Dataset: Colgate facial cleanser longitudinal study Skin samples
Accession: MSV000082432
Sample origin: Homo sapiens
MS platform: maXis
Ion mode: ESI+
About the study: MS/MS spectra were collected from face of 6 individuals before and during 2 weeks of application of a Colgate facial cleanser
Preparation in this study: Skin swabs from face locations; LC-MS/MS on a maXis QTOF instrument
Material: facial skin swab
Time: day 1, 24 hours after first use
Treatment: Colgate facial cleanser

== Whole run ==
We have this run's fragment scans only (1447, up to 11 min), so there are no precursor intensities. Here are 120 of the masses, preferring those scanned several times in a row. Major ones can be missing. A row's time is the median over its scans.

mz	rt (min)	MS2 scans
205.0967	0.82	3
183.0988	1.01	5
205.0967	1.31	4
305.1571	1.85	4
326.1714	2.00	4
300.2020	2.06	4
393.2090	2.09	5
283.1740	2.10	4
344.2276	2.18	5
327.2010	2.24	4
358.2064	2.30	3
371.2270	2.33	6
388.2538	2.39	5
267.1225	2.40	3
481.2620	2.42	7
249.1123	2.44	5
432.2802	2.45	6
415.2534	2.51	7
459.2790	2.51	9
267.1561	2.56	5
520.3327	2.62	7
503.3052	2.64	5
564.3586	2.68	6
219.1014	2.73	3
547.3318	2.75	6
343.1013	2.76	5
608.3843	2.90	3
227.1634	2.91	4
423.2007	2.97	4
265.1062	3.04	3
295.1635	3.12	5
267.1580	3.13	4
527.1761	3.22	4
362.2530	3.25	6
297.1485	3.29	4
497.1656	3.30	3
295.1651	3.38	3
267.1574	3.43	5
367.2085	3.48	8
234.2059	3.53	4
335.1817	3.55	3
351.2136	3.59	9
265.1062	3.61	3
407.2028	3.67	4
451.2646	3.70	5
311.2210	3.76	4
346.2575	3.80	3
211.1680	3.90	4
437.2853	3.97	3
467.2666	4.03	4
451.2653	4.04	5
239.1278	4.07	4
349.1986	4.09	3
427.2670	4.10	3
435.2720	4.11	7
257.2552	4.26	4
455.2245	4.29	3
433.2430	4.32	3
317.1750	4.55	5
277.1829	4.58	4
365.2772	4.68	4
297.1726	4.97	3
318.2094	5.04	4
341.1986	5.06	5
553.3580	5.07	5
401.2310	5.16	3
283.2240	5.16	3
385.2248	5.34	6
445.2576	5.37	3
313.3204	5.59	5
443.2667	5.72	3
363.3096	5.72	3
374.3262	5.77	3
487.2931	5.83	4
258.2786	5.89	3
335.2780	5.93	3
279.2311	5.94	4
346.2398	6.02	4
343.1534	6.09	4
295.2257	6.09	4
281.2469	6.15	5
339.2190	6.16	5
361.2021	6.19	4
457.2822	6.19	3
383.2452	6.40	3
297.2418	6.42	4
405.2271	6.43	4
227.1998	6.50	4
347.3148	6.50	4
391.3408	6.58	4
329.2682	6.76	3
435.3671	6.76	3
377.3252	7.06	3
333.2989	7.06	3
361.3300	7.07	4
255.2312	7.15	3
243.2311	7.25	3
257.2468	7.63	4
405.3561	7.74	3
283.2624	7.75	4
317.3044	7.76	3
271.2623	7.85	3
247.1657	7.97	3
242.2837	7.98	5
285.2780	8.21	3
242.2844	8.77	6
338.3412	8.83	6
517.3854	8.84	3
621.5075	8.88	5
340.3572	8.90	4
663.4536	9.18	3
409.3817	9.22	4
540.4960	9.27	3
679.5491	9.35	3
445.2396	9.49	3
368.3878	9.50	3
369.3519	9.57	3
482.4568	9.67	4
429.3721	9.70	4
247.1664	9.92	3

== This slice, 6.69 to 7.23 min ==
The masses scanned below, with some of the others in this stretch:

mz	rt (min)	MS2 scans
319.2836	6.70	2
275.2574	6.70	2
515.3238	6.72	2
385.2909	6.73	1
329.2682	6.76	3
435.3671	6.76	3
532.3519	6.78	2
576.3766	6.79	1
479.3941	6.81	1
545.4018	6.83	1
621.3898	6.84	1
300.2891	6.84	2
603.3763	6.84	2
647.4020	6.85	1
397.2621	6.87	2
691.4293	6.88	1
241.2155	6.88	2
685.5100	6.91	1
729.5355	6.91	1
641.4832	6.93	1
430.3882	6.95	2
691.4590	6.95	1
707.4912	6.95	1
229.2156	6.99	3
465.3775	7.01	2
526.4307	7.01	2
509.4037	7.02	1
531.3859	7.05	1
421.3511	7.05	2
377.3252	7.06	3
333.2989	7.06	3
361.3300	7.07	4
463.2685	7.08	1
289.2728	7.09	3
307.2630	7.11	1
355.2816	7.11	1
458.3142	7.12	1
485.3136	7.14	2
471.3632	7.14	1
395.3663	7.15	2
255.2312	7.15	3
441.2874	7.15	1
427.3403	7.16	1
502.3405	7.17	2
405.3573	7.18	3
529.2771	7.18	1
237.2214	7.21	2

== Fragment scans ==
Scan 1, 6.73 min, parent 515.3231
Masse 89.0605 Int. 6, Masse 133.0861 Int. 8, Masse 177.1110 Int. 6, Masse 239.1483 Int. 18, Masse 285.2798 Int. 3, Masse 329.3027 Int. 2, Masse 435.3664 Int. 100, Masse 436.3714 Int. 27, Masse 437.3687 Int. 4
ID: [M+H]+ of C24H50O9S; a weak lead is CCCCCCCCCCCCCCOCCOCCOCCOCCOCCOS(=O)(=O)O or something close to it. Likely class: Organic sulfuric acids and derivatives.
Assigned peaks: 89.0605 C4H9O2+; 133.0861 C6H13O3+; 177.1110 C8H17O4+; 239.1483 C10H23O6+; 435.3664 C24H51O6+ (SO3 lost)

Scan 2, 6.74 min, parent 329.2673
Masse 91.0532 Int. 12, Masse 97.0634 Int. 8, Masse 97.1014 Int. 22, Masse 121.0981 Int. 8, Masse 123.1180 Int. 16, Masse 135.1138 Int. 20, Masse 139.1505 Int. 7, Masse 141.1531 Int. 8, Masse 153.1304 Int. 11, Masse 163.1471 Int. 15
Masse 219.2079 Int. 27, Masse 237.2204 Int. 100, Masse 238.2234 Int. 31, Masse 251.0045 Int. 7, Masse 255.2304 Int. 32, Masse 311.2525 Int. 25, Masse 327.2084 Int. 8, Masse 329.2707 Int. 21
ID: Probably MG 16:1, C19H36O4, as [M+H]+.
Assigned peaks: 91.0532 C7H7+; 97.0634 C6H9O+; 97.1014 C7H13+; 123.1180 C9H15+; 163.1471 C12H19+; 237.2204 C16H29O+ (C3H8O3 lost); 255.2304 C16H31O2+ (C3H6O2 lost); 329.2707 C19H37O4+ (precursor)

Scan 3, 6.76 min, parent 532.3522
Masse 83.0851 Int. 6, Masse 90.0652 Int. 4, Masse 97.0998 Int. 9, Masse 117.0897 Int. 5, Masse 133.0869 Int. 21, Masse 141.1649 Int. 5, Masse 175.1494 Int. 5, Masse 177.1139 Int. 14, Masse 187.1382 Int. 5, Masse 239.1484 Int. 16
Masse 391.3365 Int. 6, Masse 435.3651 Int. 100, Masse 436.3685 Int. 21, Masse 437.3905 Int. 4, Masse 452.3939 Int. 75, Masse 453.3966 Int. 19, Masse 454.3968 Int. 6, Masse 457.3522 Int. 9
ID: Comes out with scan 1, and the two masses fit one molecule, C24H50O9S, as [M+H]+ there and [M+NH4]+ here. [M+NH4]+ of C24H50O9S; a weak lead is CCCCCCCCCCCCCCOCCOCCOCCOCCOCCOS(=O)(=O)O or something close to it.
Assigned peaks: 83.0851 C6H11+; 97.0998 C7H13+; 117.0897 C6H13O2+; 133.0869 C6H13O3+; 141.1649 C10H21+; 239.1484 C10H23O6+; 435.3651 C24H51O6+ (H3NO3S lost)

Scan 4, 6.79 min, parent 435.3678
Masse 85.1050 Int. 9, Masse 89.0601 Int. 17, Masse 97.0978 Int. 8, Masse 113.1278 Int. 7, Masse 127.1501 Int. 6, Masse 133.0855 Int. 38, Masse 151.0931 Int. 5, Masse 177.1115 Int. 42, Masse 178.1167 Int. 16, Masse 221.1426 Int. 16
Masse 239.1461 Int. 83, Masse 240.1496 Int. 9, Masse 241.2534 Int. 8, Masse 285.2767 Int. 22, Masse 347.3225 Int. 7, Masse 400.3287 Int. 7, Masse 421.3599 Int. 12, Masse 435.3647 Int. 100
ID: C24H51O6+; most likely C24H50O6 as [M+H]+. No structure assigned.

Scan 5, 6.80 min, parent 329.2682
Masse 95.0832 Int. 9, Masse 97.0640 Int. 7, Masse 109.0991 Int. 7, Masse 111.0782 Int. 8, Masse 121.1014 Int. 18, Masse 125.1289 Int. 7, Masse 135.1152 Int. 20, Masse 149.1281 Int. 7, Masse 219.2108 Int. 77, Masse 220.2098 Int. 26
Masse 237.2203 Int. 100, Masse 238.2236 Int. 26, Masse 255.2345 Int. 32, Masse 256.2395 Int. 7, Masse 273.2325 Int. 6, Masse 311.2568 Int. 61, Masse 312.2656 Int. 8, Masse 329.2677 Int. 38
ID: Probably MG 16:1, C19H36O4, as [M+H]+.
Assigned peaks: 97.0640 C6H9O+; 121.1014 C9H13+; 219.2108 C16H27+; 237.2203 C16H29O+ (C3H8O3 lost); 311.2568 C19H35O3+ (H2O lost); 329.2677 C19H37O4+ (precursor)

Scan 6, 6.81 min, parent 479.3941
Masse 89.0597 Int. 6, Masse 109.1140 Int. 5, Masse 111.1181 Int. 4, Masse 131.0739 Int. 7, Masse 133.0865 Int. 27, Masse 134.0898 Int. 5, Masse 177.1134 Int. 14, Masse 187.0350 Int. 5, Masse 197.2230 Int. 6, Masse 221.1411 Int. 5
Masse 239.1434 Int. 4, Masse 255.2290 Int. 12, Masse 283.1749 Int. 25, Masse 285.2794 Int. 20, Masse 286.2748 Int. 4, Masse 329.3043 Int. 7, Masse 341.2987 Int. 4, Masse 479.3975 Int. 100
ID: C26H55O7+; most likely C26H54O7 as [M+H]+. No structure assigned.

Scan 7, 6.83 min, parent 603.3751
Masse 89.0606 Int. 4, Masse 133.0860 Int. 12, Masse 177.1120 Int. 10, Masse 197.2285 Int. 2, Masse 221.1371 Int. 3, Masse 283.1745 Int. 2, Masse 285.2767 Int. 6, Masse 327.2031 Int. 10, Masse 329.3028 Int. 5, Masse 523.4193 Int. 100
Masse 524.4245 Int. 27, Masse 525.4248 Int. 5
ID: [M+H]+ of C28H58O11S; a weak lead is CCCCCCCCCCCCCCOCCOCCOCCOCCOCCOCCOCCOS(=O)(=O)O or something close to it. Likely class: Organic sulfuric acids and derivatives.
Assigned peaks: 133.0860 C6H13O3+; 177.1120 C8H17O4+; 285.2767 C18H37O2+; 327.2031 C14H31O8+; 329.3028 C20H41O3+; 523.4193 C28H59O8+ (SO3 lost)

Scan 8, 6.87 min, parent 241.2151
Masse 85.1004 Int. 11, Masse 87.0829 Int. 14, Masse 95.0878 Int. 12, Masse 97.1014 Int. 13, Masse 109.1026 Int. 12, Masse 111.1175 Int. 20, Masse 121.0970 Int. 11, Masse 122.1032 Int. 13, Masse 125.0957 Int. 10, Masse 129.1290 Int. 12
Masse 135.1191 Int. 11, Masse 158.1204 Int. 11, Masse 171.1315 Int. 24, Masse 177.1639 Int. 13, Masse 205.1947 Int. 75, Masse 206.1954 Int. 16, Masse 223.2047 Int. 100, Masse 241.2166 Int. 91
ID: Composition C15H29O2+; not identified further. A better scan would help confirm this.
Assigned peaks: 85.1004 C6H13+ (C9H16O2 lost); 97.1014 C7H13+ (C8H16O2 lost); 111.1175 C8H15+ (C7H14O2 lost); 125.0957 C8H13O+ (C7H16O lost); 177.1639 C13H21+; 205.1947 C15H25+ (2 H2O lost); 223.2047 C15H27O+ (H2O lost); 241.2166 C15H29O2+ (precursor)

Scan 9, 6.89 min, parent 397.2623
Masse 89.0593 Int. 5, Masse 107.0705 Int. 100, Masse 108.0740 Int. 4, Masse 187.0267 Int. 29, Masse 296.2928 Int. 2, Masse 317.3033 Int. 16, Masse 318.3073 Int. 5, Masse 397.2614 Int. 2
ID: [M+H]+ of C19H40O6S; a weak lead is 2-(2-pentadecoxyethoxy)ethyl hydrogen sulfate, CCCCCCCCCCCCCCCOCCOCCOS(=O)(=O)O or something close to it.
Assigned peaks: 89.0593 C4H9O2+; 107.0705 C4H11O3+; 187.0267 C4H11O6S+; 317.3033 C19H41O3+ (SO3 lost); 397.2614 C19H41O6S+ (precursor)

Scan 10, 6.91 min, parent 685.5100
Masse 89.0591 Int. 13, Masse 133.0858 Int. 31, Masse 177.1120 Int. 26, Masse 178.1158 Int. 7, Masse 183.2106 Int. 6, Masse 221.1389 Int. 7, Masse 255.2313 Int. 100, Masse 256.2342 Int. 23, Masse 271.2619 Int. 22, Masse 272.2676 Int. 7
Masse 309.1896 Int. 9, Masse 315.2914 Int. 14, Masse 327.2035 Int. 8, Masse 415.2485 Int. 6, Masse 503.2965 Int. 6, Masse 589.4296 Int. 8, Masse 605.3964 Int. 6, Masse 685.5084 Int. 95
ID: C35H73O12+; most likely C35H72O12 as [M+H]+. No structure assigned. Likely class: Organooxygen compounds.
Assigned peaks: 89.0591 C4H9O2+; 133.0858 C6H13O3+; 177.1120 C8H17O4+; 183.2106 C13H27+; 221.1389 C10H21O5+; 255.2313 C16H31O2+; 271.2619 C17H35O2+; 309.1896 C14H29O7+; 315.2914 C19H39O3+; 327.2035 C14H31O8+; 589.4296 C32H61O9+; 685.5084 C35H73O12+ (precursor)
Candidates for C35H72O12 [M+H]+, with the chance of each: CCCCCCCCCCCCCOCCOCCOCCOCCOCCOCCOCCOCCOCCOCCOCCO: 0.32; not listed: 0.68

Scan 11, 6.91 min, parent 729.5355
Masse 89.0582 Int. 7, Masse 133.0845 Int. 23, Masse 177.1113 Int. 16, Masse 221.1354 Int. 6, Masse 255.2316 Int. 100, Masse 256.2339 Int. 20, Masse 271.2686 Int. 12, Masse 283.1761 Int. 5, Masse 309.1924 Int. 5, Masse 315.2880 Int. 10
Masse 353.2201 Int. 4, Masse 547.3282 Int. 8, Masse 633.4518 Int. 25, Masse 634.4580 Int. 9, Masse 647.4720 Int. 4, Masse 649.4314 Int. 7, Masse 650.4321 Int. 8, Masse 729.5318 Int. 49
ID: Ion formula probably C37H77O13+. Likely class: Organooxygen compounds.
Assigned peaks: 133.0845 C6H13O3+; 177.1113 C8H17O4+; 255.2316 C16H31O2+; 283.1761 C12H27O7+; 309.1924 C14H29O7+; 315.2880 C19H39O3+; 547.3282 C24H51O13+ (C13H26 lost); 633.4518 C34H65O10+; 647.4720 C35H67O10+; 729.5318 C37H77O13+ (precursor)

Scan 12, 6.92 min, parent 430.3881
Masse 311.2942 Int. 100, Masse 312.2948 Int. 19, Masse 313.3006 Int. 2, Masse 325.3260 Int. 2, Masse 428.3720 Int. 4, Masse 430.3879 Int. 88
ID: [M]+ of C25H52NO4; a weak lead is bis(2-hydroxyethyl)-methyl-(2-octadecanoyloxyethyl)azanium, CCCCCCCCCCCCCCCCCC(=O)OCC[N+](C)(CCO)CCO or something close to it.
Assigned peaks: 311.2942 C20H39O2+ (C5H13NO2 lost); 430.3879 C25H52NO4+ (precursor)

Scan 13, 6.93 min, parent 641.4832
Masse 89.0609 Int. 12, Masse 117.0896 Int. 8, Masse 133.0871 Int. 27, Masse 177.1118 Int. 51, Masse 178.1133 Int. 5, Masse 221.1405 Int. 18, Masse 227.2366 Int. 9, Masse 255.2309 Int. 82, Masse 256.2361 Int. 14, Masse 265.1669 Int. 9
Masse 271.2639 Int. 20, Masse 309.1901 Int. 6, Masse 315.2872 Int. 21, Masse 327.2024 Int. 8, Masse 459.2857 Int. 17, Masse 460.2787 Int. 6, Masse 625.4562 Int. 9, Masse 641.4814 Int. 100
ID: C33H69O11+; most likely C33H68O11 as [M+H]+. No structure assigned. Likely class: Organooxygen compounds.
Assigned peaks: 89.0609 C4H9O2+; 117.0896 C6H13O2+; 177.1118 C8H17O4+; 227.2366 C15H31O+; 255.2309 C16H31O2+; 271.2639 C17H35O2+; 309.1901 C14H29O7+; 315.2872 C19H39O3+; 327.2024 C14H31O8+; 625.4562 C32H65O11+ (CH4 lost); 641.4814 C33H69O11+ (precursor)
Candidates for C33H68O11 [M+H]+, with the chance of each: C13-Alcohol-10-ethoxylate, CCCCCCCCCCCCCOCCOCCOCCOCCOCCOCCOCCOCCOCCOCCO: 0.24; CC(C)CCCCCCCCCCOCCOCCOCCOCCOCCOCCOCCOCCOCCOCCO: 0.06; not listed: 0.70

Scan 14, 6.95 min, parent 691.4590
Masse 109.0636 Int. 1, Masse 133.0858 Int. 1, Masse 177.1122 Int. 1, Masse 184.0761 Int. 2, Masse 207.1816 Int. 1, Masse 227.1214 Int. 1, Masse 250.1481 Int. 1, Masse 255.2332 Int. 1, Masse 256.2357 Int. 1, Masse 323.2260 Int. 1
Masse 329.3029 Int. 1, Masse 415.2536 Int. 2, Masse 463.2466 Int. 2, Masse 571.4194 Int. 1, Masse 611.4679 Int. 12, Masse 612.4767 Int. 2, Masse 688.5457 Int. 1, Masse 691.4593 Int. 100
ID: [M+Na]+ of C34H68O12; a weak lead is CCCCCCCCCCCCCC(=O)OCCOCCOCCOCCOCCOCCOCCOCCOCCOCCO or something close to it. Likely class: Fatty Acyls. Another ion of the same compound would help confirm this.
Assigned peaks: 109.0636 C7H9O+; 133.0858 C6H13O3+; 177.1122 C8H17O4+; 255.2332 C16H31O2+; 329.3029 C20H41O3+; 415.2536 C18H39O10+; 611.4679 C32H67O10+ (C2HNaO2 lost); 691.4593 C34H68NaO12+ (precursor)

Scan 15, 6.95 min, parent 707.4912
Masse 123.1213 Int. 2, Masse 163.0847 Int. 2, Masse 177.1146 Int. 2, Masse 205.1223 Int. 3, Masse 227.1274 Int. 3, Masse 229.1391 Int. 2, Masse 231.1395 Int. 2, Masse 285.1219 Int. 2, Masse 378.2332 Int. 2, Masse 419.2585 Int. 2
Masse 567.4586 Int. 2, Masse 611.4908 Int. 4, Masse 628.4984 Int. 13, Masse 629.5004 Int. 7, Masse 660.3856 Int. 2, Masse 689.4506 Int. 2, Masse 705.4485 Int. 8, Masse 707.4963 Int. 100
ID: Comes out with scan 10, and together they fit one molecule, C35H72O12, as [M+H]+ there and [M+Na]+ here. The ion is then C35H72NaO12+.

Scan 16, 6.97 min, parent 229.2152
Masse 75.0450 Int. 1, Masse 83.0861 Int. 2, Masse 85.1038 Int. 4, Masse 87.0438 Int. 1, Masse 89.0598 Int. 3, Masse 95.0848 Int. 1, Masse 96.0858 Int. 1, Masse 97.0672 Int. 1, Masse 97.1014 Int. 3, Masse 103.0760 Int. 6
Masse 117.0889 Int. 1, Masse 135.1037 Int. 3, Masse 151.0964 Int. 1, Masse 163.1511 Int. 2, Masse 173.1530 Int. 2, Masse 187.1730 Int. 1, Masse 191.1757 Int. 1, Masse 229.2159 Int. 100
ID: Composition C14H29O2+; not identified further. Likely class: Fatty Acyls. A better scan would help confirm this.
Assigned peaks: 75.0450 C3H7O2+ (C11H22 lost); 83.0861 C6H11+ (C8H18O2 lost); 87.0438 C4H7O2+ (C10H22 lost); 95.0848 C7H11+; 97.1014 C7H13+ (C7H16O2 lost); 103.0760 C5H11O2+ (C9H18 lost); 173.1530 C10H21O2+ (C4H8 lost); 229.2159 C14H29O2+ (precursor)

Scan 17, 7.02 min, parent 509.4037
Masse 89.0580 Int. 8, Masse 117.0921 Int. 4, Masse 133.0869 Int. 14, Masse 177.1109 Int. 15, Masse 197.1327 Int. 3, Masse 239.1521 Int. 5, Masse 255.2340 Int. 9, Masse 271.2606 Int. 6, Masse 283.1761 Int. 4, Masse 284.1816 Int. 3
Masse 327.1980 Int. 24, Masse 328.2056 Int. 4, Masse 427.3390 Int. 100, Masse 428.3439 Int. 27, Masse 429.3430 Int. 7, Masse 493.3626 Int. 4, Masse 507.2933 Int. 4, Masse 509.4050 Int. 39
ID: Ion formula probably C27H57O8+. Likely class: Organooxygen compounds.
Assigned peaks: 271.2606 C17H35O2+; 283.1761 C12H27O7+; 427.3390 C25H47O5+; 509.4050 C27H57O8+ (precursor)
Candidates for C27H56O8 [M+H]+, with the chance of each: CCCCCCCC(CCCCC)OCCOCCOCCOCCOCCOCCOCCO: 0.07; CCCCCCCCC(CCCC)OCCOCCOCCOCCOCCOCCOCCO: 0.07; CCCCCCCCCCCCC(COCCOCCOCCOCCOCCOCCO)OC: 0.06; CC(C)CCCCCCCCCCOCCOCCOCCOCCOCCOCCOCCO: 0.06; CCCCCCCCOCCOCCOCCOCCOCCOCCOCCOCCCCC: 0.05; not listed: 0.69

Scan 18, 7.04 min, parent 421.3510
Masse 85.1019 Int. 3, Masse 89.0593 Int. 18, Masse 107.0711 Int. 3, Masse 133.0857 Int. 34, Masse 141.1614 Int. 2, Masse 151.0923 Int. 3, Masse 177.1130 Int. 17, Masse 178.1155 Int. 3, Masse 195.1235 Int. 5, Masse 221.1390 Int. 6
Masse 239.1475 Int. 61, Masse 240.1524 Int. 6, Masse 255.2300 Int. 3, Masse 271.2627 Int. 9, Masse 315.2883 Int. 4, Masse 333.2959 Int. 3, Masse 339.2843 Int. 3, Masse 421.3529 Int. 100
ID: Level 3: related to the [M+H]+ ion of Laureth-5, CCCCCCCCCCCCOCCOCCOCCOCCOCCO, with +CH2 (+14.0157 Da). 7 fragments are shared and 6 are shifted. Likely C23H48O6, observed as [M+H]+. The scaffold is a hypothesis.
Assigned peaks: 85.1019 C6H13+; 195.1235 C8H19O5+; 239.1475 C10H23O6+ (C13H26 lost); 421.3529 C23H49O6+ (precursor)

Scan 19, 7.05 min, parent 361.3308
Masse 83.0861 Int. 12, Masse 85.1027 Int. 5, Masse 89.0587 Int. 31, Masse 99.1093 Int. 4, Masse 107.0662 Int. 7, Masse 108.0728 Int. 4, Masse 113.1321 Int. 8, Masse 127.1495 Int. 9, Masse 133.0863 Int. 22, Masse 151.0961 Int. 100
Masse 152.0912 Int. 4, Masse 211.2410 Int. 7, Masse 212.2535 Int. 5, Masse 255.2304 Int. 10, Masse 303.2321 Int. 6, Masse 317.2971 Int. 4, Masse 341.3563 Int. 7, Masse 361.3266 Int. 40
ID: [M+H]+ of C21H44O4; a weak lead is 2-[2-(2-pentadecoxyethoxy)ethoxy]ethanol, CCCCCCCCCCCCCCCOCCOCCOCCO or something close to it. A better scan would help confirm this.
Assigned peaks: 83.0861 C6H11+; 113.1321 C8H17+; 151.0961 C6H15O4+; 211.2410 C15H31+ (C6H14O4 lost); 361.3266 C21H45O4+ (precursor)

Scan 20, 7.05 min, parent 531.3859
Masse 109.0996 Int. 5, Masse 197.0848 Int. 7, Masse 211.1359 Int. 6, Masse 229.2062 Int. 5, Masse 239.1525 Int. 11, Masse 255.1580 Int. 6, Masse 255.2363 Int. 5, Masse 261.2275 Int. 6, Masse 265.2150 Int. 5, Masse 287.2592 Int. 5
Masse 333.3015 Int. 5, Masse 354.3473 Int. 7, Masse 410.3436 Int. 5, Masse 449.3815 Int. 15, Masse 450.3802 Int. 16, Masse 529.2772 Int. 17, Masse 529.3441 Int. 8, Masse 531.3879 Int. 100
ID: Ion formula probably C27H56NaO8+. Another ion of the same compound would help confirm this.

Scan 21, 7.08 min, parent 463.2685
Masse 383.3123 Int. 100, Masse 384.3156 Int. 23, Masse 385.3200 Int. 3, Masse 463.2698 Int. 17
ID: [M+Na]+ of C21H44O7S; probably 2-[2-(2-pentadecoxyethoxy)ethoxy]ethyl hydrogen sulfate, CCCCCCCCCCCCCCCOCCOCCOCCOS(=O)(=O)O or a near isomer. Likely class: Organic sulfuric acids and derivatives.
Assigned peaks: 383.3123 C21H44NaO4+ (SO3 lost); 463.2698 C21H44NaO7S+ (precursor)

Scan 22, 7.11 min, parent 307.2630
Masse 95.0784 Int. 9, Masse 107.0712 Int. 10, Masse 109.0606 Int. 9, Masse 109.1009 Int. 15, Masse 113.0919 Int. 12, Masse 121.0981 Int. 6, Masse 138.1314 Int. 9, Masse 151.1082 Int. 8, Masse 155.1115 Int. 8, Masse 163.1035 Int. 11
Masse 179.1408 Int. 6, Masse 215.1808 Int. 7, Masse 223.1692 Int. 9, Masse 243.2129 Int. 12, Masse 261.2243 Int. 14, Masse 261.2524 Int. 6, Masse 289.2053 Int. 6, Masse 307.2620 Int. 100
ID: C20H35O2+; most likely C20H34O2 as [M+H]+. No structure assigned.

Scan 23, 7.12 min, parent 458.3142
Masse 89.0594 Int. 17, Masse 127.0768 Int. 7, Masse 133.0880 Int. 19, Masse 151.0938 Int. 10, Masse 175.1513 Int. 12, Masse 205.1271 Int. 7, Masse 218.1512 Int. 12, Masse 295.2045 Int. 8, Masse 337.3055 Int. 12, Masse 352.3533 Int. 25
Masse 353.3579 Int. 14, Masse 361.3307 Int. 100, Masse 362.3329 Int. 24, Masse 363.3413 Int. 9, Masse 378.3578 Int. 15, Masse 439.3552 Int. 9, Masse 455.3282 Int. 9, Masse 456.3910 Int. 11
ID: Comes out with scan 21, and the two masses fit one molecule, C21H44O7S, as [M+Na]+ there and [M+NH4]+ here. The ion is then C21H48NO7S+.
Assigned peaks: 89.0594 C4H9O2+; 175.1513 C10H23S+; 361.3307 C21H45O4+ (H3NO3S lost)
Candidates for C21H44O7S [M+NH4]+, with the chance of each: 2-[2-(2-pentadecoxyethoxy)ethoxy]ethyl hydrogen sulfate, CCCCCCCCCCCCCCCOCCOCCOCCOS(=O)(=O)O: 0.38; not listed: 0.62

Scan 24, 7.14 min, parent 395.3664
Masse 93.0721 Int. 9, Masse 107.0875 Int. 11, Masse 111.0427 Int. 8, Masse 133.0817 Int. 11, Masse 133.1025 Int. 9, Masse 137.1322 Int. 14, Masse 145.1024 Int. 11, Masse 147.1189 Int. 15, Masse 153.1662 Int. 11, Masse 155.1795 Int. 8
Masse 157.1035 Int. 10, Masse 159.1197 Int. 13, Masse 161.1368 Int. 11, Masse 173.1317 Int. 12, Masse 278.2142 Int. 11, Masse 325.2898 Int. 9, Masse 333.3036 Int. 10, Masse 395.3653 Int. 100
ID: Ion formula probably C29H47+. A better scan would help confirm this.

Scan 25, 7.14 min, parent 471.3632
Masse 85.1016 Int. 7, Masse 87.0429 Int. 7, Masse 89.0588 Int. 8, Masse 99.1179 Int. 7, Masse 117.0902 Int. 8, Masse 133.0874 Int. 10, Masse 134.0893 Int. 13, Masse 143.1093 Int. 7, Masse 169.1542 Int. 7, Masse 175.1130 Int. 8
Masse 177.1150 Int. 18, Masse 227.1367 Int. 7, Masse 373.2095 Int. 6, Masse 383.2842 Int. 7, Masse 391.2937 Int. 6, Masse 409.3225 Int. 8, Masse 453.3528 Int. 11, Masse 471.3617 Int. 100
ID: Mass differences fit H2O to 453.3528. By mass alone: 99.1179 C7H15+, 89.0588 C4H9O2+, 87.0429 C4H7O2+, 85.1016 C6H13+. Possible markers: 89.0588 (polyethylene glycol unit).

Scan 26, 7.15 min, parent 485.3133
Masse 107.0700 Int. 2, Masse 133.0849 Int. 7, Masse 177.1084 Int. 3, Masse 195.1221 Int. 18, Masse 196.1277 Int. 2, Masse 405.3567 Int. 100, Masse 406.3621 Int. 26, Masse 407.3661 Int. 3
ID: [M+H]+ of C23H48O8S; a weak lead is CCCCCCCCCCCCCCCOCCOCCOCCOCCOS(=O)(=O)O or something close to it. Likely class: Organic sulfuric acids and derivatives.
Assigned peaks: 133.0849 C6H13O3+; 195.1221 C8H19O5+; 405.3567 C23H49O5+ (SO3 lost)

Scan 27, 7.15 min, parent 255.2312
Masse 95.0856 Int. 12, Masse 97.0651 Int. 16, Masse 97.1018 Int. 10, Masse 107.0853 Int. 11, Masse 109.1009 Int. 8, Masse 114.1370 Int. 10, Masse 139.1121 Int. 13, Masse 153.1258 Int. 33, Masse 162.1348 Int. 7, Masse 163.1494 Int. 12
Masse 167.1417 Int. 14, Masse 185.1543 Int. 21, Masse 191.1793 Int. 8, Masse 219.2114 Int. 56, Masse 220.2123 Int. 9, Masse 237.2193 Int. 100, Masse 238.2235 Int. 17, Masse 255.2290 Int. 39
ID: C16H31O2+; most likely C16H30O2 as [M+H]+. No structure assigned.
Assigned peaks: 95.0856 C7H11+ (C9H20O2 lost); 97.0651 C6H9O+ (C10H22O lost); 97.1018 C7H13+ (C9H18O2 lost); 107.0853 C8H11+; 109.1009 C8H13+ (C8H18O2 lost); 139.1121 C9H15O+ (C7H16O lost); 167.1417 C11H19O+ (C5H12O lost); 185.1543 C11H21O2+ (C5H10 lost); 191.1793 C14H23+; 219.2114 C16H27+ (2 H2O lost); 237.2193 C16H29O+ (H2O lost); 255.2290 C16H31O2+ (precursor)

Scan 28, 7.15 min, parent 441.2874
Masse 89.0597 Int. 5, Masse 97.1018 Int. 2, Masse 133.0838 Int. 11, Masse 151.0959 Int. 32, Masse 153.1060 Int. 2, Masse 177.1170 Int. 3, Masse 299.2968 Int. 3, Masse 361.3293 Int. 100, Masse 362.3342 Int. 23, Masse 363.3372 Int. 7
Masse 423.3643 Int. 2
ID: Elutes with scan 21, and the two masses fit one molecule, C21H44O7S, as [M+Na]+ there and [M+H]+ here. [M+H]+ of C21H44O7S; a weak lead is 2-[2-(2-pentadecoxyethoxy)ethoxy]ethyl hydrogen sulfate, CCCCCCCCCCCCCCCOCCOCCOCCOS(=O)(=O)O or something close to it. A better scan would help confirm this.
Assigned peaks: 89.0597 C4H9O2+; 151.0959 C6H15O4+; 361.3293 C21H45O4+ (SO3 lost)

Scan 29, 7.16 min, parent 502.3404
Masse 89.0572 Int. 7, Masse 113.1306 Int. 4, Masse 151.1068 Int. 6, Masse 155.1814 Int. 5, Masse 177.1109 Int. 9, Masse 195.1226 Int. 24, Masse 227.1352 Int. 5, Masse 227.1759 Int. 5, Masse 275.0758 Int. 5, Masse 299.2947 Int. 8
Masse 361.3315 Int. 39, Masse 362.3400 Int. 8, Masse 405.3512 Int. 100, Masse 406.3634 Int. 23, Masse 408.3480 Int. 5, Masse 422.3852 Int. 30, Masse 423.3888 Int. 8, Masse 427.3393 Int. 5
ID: Comes out with scan 26, and the two masses fit one molecule, C23H48O8S, as [M+H]+ there and [M+NH4]+ here. That would make the ion C23H52NO8S+.

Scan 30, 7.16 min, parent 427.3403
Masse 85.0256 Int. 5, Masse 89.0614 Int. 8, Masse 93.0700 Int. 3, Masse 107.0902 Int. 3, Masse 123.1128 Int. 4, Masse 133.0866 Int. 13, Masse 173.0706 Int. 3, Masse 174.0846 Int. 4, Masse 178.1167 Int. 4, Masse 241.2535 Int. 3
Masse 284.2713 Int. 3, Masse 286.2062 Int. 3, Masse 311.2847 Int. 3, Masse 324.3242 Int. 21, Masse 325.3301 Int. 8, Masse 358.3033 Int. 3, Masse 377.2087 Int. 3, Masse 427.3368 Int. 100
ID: Ion formula probably C23H48NaO5+. Another ion of the same compound would help confirm this.

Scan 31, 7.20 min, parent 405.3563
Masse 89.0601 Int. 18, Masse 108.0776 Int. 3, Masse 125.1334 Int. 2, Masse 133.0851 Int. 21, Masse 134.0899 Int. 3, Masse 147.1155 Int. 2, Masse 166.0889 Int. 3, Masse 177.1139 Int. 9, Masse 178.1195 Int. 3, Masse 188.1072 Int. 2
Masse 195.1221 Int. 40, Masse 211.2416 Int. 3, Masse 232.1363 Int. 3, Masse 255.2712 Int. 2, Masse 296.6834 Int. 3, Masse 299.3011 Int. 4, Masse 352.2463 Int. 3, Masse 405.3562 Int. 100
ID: [M+H]+ of C23H48O5; a weak lead is 2-[2-[2-(2-pentadecoxyethoxy)ethoxy]ethoxy]ethanol, CCCCCCCCCCCCCCCOCCOCCOCCOCCO or something close to it. Likely class: Organooxygen compounds.
Assigned peaks: 125.1334 C9H17+; 147.1155 C11H15+; 195.1221 C8H19O5+; 211.2416 C15H31+ (C8H18O5 lost); 405.3562 C23H49O5+ (precursor)

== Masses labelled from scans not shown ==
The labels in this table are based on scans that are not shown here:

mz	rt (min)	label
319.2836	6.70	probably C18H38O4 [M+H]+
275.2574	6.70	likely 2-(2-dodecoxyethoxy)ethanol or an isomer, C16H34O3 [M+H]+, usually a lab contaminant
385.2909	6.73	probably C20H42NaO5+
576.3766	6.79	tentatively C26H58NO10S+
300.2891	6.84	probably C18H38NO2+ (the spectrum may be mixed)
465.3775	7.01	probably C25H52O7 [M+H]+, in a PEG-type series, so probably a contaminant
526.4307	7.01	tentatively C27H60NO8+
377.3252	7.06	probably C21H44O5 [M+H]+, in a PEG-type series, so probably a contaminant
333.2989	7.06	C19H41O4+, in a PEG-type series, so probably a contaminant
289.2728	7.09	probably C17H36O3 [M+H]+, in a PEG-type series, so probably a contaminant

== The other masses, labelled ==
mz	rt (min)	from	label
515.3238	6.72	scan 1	tentatively CCCCCCCCCCCCCCOCCOCCOCCOCCOCCOS(=O)(=O)O or an isomer, C24H50O9S [M+H]+, usually a lab contaminant
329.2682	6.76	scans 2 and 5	likely MG 16:1, C19H36O4 [M+H]+
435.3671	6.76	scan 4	probably C24H50O6 [M+H]+
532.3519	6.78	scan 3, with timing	probably [M+NH4]+ of the molecule that gives 515.3238 (tentatively CCCCCCCCCCCCCCOCCOCCOCCOCCOCCOS(=O)(=O)O or an isomer), usually a lab contaminant
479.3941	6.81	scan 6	probably C26H54O7 [M+H]+
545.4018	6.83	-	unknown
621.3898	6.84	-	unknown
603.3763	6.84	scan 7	tentatively CCCCCCCCCCCCCCOCCOCCOCCOCCOCCOCCOCCOS(=O)(=O)O or an isomer, C28H58O11S [M+H]+, usually a lab contaminant
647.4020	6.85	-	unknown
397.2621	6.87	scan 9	tentatively 2-(2-pentadecoxyethoxy)ethyl hydrogen sulfate or an isomer, C19H40O6S [M+H]+, usually a lab contaminant
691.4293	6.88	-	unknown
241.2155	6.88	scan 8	probably C15H29O2+
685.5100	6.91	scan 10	probably C35H72O12 [M+H]+
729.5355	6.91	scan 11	tentatively C37H77O13+
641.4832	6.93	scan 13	probably C33H68O11 [M+H]+
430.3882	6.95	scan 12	tentatively bis(2-hydroxyethyl)-methyl-(2-octadecanoyloxyethyl)azanium or an isomer, C25H52NO4 [M]+, usually a lab contaminant
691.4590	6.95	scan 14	tentatively CCCCCCCCCCCCCC(=O)OCCOCCOCCOCCOCCOCCOCCOCCOCCOCCO or an isomer, C34H68O12 [M+Na]+, usually a lab contaminant
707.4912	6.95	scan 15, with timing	probably [M+Na]+ of the molecule that gives 685.5100 (C35H72O12)
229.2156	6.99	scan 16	probably C14H29O2+
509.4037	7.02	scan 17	tentatively C27H57O8+, in a PEG-type series, so probably a contaminant
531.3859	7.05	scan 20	tentatively C27H56NaO8+
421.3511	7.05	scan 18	probably C23H48O6 [M+H]+, in a PEG-type series, so probably a contaminant
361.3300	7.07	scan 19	tentatively 2-[2-(2-pentadecoxyethoxy)ethoxy]ethanol or an isomer, C21H44O4 [M+H]+, usually a lab contaminant
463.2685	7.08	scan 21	likely 2-[2-(2-pentadecoxyethoxy)ethoxy]ethyl hydrogen sulfate or an isomer, C21H44O7S [M+Na]+, usually a lab contaminant
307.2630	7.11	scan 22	probably C20H34O2 [M+H]+
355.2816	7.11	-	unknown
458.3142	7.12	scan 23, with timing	probably [M+NH4]+ of the molecule that gives 463.2685 (C21H44O7S), usually a lab contaminant
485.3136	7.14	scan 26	tentatively CCCCCCCCCCCCCCCOCCOCCOCCOCCOS(=O)(=O)O or an isomer, C23H48O8S [M+H]+, usually a lab contaminant
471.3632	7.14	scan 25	unknown
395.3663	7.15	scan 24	tentatively C29H47+
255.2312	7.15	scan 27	probably C16H30O2 [M+H]+
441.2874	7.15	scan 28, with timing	probably [M+H]+ of the molecule that gives 463.2685 (C21H44O7S), usually a lab contaminant
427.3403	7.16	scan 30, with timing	probably [M+Na]+ of the molecule that gives 405.3573 (C23H48O5), usually a lab contaminant
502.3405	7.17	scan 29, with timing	probably [M+NH4]+ of the molecule that gives 485.3136 (tentatively CCCCCCCCCCCCCCCOCCOCCOCCOCCOS(=O)(=O)O or an isomer), usually a lab contaminant
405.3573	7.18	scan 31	tentatively 2-[2-[2-(2-pentadecoxyethoxy)ethoxy]ethoxy]ethanol or an isomer, C23H48O5 [M+H]+, usually a lab contaminant
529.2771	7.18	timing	probably [M+2Na-H]+ of the molecule that gives 485.3136 (tentatively CCCCCCCCCCCCCCCOCCOCCOCCOCCOS(=O)(=O)O or an isomer), usually a lab contaminant
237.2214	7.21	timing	probably [M+H-H2O]+ of the molecule that gives 255.2312 (C16H30O2)

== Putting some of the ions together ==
- At 6.72 min, 2 masses probably come from one molecule, tentatively CCCCCCCCCCCCCCOCCOCCOCCOCCOCCOS(=O)(=O)O or an isomer (C24H50O9S), usually a lab contaminant: 515.3238 [M+H]+ and 532.3519 [M+NH4]+.
- At 6.91 min, 2 masses probably come from one molecule, C35H72O12: 685.5100 [M+H]+ and 707.4912 [M+Na]+.
- At 7.08 min, 3 masses probably come from one molecule, likely 2-[2-(2-pentadecoxyethoxy)ethoxy]ethyl hydrogen sulfate or an isomer (C21H44O7S), usually a lab contaminant: 463.2685 [M+Na]+, 441.2874 [M+H]+ and 458.3142 [M+NH4]+.
- At 7.14 min, 3 masses probably come from one molecule, tentatively CCCCCCCCCCCCCCCOCCOCCOCCOCCOS(=O)(=O)O or an isomer (C23H48O8S), usually a lab contaminant: 485.3136 [M+H]+, 502.3405 [M+NH4]+ and 529.2771 [M+2Na-H]+.
- At 7.15 min, 2 masses probably come from one molecule, C16H30O2: 255.2312 [M+H]+ and 237.2214 [M+H-H2O]+.
- At 7.18 min, 2 masses probably come from one molecule, tentatively 2-[2-[2-(2-pentadecoxyethoxy)ethoxy]ethoxy]ethanol or an isomer (C23H48O5), usually a lab contaminant: 405.3573 [M+H]+ and 427.3403 [M+Na]+.